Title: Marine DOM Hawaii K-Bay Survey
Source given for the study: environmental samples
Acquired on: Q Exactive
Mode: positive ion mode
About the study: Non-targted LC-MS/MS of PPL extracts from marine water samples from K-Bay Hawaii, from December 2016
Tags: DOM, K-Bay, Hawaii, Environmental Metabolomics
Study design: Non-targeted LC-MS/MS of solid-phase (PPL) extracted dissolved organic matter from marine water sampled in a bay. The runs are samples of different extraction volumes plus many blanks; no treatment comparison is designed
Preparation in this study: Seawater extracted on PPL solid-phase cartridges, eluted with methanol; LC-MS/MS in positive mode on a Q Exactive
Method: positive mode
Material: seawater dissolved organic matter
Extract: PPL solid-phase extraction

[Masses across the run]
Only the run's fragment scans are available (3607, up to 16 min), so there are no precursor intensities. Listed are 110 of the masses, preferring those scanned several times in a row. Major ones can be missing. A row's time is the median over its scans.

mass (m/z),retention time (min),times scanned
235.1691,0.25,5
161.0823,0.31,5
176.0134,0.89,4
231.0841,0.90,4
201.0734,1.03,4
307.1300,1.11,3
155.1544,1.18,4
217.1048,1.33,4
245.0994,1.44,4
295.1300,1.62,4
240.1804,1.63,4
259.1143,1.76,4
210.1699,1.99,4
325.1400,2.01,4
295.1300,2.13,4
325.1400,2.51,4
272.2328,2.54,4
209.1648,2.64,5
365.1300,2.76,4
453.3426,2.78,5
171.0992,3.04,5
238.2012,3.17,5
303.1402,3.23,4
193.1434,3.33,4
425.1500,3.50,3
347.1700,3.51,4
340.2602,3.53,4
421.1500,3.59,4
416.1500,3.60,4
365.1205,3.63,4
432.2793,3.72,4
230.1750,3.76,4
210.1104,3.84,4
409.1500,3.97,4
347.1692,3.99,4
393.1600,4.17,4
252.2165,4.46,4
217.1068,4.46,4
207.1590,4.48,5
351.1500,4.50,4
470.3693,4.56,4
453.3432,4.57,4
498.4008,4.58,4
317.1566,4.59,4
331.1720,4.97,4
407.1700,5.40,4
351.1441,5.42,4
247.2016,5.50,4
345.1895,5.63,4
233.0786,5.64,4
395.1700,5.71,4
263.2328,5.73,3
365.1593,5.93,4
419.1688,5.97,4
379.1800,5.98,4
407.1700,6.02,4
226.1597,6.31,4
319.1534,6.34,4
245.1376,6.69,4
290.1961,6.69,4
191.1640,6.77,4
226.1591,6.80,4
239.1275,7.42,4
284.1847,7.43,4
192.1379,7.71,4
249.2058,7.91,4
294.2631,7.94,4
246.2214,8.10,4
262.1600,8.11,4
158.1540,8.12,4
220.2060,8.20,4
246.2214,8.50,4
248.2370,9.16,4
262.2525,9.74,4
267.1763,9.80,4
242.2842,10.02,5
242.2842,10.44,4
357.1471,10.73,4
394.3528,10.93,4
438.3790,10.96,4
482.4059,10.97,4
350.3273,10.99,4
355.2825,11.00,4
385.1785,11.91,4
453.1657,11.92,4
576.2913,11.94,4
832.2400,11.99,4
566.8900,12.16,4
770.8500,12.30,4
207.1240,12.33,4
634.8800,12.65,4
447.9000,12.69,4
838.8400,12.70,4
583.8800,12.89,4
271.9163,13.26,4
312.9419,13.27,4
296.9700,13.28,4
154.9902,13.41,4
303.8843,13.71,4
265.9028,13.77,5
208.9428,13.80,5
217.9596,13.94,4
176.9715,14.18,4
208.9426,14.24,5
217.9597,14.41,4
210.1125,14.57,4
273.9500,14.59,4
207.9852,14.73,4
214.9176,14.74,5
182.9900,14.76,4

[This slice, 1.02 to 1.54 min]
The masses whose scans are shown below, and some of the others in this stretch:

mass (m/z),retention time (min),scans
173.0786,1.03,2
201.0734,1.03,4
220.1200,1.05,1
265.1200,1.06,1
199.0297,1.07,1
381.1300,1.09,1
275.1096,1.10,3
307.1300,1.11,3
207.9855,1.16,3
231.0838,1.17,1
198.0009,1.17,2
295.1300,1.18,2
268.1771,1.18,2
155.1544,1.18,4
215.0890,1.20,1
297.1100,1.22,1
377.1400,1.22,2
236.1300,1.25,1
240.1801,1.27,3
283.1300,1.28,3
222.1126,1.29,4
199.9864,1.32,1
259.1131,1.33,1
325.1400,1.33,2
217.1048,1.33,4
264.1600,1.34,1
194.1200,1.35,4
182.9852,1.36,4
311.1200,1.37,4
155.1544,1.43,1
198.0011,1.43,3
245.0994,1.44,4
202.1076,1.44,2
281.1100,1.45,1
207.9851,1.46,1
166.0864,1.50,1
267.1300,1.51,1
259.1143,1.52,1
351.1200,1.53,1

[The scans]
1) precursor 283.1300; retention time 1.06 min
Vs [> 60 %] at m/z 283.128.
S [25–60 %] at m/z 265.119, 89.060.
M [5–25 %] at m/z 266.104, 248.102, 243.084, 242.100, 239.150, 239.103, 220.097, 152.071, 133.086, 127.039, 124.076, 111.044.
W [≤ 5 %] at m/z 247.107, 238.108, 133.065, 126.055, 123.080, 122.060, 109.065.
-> Losses from the precursor: NH3 to 266.104, H2O to 265.119, CH3NO to 238.108. Tentative composition C13H19N2O5+.

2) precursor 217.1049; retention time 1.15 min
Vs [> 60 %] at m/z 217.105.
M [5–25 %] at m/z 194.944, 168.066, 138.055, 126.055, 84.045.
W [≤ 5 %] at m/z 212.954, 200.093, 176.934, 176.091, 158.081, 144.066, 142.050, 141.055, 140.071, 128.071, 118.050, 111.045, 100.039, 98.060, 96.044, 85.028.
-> Likely inorganic or metal-containing ion. This scan alone may not settle the call.

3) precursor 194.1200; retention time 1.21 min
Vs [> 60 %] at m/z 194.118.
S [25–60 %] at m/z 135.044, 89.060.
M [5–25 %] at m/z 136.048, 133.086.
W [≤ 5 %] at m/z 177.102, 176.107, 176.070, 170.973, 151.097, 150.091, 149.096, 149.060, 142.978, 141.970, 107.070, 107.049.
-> Ion formula C11H16NO2+; adduct and structure open.

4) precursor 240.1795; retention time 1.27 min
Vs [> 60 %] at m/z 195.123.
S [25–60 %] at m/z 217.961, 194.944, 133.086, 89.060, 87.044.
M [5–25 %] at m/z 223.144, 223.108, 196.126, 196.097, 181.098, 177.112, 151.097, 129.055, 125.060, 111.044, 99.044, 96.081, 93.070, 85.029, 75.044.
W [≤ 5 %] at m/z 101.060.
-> C10H26NO5+; most likely C10H22O5 as [M+NH4]+. No structure assigned. Class: Organooxygen compounds. This scan alone may not settle the call.
Candidates for C10H22O5 [M+NH4]+, with the chance of each: 3,6,9,12-Tetraoxatetradecan-1-ol, CCOCCOCCOCCOCCO 39% | other 61%

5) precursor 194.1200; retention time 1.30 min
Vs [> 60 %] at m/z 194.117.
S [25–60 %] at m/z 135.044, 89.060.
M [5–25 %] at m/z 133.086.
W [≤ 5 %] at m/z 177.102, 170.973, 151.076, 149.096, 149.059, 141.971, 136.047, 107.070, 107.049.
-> Ion formula C11H16NO2+; adduct and structure open.

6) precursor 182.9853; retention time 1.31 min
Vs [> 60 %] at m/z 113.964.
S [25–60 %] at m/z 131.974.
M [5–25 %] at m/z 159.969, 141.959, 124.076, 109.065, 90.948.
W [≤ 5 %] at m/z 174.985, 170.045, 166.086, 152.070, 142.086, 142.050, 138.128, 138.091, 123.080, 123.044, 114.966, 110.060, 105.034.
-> Likely inorganic or metal-containing ion.

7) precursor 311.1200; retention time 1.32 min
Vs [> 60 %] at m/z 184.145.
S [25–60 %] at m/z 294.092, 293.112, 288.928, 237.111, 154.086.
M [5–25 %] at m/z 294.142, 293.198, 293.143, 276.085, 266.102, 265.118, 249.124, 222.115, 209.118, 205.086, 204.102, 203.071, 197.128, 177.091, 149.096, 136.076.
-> Losses from the precursor: NH3 to 294.092, H2O + NH3 to 276.085. Candidate ion formulas, none certain: C12H20N2NaO6+ 0.15.

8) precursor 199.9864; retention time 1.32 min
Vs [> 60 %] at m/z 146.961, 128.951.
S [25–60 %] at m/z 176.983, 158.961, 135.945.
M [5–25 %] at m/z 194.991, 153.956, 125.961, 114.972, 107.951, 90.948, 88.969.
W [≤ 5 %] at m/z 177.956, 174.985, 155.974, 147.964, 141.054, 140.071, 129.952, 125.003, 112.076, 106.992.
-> Likely inorganic or metal-containing ion.

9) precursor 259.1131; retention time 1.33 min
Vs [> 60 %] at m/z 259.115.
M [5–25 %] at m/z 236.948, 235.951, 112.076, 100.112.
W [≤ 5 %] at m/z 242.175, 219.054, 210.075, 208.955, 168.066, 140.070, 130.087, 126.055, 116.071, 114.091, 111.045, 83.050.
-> Fragments with one fitting formula: 116.071 C5H10NO2+, 111.045 C6H7O2+, 100.112 C6H14N+, 83.050 C5H7O+.

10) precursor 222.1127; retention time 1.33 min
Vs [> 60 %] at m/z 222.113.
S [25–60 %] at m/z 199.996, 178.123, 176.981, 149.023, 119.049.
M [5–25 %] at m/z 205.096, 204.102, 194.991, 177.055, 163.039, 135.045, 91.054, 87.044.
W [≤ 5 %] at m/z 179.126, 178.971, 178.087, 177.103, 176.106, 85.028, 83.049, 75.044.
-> Losses from the precursor: H2O to 204.102, CO2 to 178.123, C2H7N to 177.055, C3H9N to 163.039. Tentative composition C12H16NO3+.

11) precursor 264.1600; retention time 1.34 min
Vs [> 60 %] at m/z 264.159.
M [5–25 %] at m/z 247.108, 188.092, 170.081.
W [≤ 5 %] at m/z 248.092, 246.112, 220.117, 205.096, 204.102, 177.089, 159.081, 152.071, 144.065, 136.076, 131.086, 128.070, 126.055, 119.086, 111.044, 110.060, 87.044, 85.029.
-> Fragments with one fitting formula: 144.065 C6H10NO3+, 136.076 C8H10NO+, 131.086 C10H11+, 119.086 C9H11+, 85.029 C4H5O2+.

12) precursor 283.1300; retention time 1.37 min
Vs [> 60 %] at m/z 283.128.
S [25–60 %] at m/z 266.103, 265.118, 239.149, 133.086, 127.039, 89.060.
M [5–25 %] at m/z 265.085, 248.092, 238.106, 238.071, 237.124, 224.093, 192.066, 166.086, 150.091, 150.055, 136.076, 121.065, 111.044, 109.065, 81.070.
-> Losses from the precursor: NH3 to 266.103, H2O + NH3 to 248.092, CH2O2 to 237.124. Tentative composition C13H19N2O5+.

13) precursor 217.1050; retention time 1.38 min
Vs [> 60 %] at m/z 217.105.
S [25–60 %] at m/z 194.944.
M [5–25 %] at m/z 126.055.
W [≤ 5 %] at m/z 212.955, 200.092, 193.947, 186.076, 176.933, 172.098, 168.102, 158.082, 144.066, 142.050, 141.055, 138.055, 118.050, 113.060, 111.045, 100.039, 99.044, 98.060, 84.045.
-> Likely inorganic or metal-containing ion. This scan alone may not settle the call.

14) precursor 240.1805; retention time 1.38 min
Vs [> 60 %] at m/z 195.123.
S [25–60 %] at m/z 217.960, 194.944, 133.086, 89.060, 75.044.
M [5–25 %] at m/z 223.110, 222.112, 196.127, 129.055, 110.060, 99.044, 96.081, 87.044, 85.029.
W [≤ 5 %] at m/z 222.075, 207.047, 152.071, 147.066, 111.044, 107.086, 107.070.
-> Losses from the precursor: C2H7N to 195.123. C10H26NO5+; most likely C10H22O5 as [M+NH4]+. No structure assigned. Class: Organooxygen compounds. This scan alone may not settle the call.
Candidates for C10H22O5 [M+NH4]+, with the chance of each: 3,6,9,12-Tetraoxatetradecan-1-ol, CCOCCOCCOCCOCCO 39% | other 61%

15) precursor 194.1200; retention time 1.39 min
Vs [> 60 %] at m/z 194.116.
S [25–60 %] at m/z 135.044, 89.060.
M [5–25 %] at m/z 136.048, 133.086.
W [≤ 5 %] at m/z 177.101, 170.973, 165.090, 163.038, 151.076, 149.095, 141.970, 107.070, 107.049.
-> Ion formula C11H16NO2+; adduct and structure open.

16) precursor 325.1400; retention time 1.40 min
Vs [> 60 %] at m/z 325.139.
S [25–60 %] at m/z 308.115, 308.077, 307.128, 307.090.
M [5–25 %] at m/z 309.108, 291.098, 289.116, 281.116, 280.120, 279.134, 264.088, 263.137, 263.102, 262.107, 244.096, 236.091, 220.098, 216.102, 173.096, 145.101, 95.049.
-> Losses from the precursor: NH3 to 308.115, CH3NO to 280.120, CH2O2 to 279.134. Tentative composition C15H21N2O6+.

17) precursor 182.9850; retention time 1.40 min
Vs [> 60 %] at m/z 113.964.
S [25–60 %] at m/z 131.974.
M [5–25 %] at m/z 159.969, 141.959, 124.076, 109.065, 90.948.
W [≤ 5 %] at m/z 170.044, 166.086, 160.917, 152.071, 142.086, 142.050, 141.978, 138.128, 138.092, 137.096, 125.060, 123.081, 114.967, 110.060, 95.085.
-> Likely inorganic or metal-containing ion.

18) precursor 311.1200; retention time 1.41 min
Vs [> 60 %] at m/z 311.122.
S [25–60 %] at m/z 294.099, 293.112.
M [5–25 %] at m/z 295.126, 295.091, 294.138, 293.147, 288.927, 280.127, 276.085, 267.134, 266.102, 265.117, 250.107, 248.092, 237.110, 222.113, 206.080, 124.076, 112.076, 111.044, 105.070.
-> Losses from the precursor: H2O + NH3 to 276.085. Fragments with one fitting formula: 105.070 C8H9+.

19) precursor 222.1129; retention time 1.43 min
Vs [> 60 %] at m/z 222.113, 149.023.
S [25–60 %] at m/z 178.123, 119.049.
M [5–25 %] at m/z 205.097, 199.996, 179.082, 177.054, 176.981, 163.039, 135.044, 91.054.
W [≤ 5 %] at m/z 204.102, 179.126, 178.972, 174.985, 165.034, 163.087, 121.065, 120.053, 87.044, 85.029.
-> Losses from the precursor: CO2 to 178.123, C2H7N to 177.054, C3H9N to 163.039. Tentative composition C12H16NO3+.

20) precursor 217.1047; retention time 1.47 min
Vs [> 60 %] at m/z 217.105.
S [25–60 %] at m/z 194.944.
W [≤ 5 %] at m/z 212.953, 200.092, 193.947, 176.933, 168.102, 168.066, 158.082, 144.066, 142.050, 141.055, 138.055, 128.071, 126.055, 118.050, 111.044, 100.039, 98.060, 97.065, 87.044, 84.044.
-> Likely inorganic or metal-containing ion. This scan alone may not settle the call.

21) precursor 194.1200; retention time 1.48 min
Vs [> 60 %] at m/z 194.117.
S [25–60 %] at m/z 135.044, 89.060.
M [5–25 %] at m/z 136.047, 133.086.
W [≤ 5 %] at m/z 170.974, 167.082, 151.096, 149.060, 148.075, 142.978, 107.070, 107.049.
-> Ion formula C11H16NO2+; adduct and structure open.

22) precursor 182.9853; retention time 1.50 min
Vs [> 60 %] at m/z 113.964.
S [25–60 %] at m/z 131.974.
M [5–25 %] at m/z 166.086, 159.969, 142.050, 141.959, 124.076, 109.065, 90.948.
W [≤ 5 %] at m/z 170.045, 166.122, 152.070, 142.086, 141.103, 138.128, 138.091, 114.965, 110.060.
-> Likely inorganic or metal-containing ion.

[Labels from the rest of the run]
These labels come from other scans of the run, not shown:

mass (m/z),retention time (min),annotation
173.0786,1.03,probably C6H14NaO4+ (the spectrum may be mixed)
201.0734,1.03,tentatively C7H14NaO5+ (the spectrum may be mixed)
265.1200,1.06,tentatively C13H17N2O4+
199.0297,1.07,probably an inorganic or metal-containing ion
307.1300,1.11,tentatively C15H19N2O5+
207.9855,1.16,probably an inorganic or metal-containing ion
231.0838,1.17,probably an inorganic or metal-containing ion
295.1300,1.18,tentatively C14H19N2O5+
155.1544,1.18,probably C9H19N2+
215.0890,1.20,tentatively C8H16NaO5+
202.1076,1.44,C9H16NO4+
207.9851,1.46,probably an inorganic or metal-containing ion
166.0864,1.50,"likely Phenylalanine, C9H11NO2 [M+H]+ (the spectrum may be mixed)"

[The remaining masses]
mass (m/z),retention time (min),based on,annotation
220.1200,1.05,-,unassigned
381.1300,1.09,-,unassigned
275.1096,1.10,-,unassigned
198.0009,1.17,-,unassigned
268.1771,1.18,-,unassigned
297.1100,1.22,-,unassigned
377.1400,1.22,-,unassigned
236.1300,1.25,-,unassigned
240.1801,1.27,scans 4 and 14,probably C10H22O5 [M+NH4]+
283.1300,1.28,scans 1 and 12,tentatively C13H19N2O5+
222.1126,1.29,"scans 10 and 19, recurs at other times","tentatively C12H16NO3+ (perhaps background, or a peak's tail)"
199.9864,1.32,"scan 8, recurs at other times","probably an inorganic or metal-containing ion (perhaps background, or a peak's tail)"
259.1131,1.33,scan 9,unassigned
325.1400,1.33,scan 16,tentatively C15H21N2O6+
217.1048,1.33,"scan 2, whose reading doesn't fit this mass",unassigned
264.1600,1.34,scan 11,unassigned
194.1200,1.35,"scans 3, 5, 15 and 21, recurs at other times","C11H16NO2+ (perhaps background, or a peak's tail)"
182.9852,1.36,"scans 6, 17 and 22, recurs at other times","probably an inorganic or metal-containing ion (perhaps background, or a peak's tail)"
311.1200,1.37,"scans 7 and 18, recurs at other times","unassigned (perhaps background, or a peak's tail)"
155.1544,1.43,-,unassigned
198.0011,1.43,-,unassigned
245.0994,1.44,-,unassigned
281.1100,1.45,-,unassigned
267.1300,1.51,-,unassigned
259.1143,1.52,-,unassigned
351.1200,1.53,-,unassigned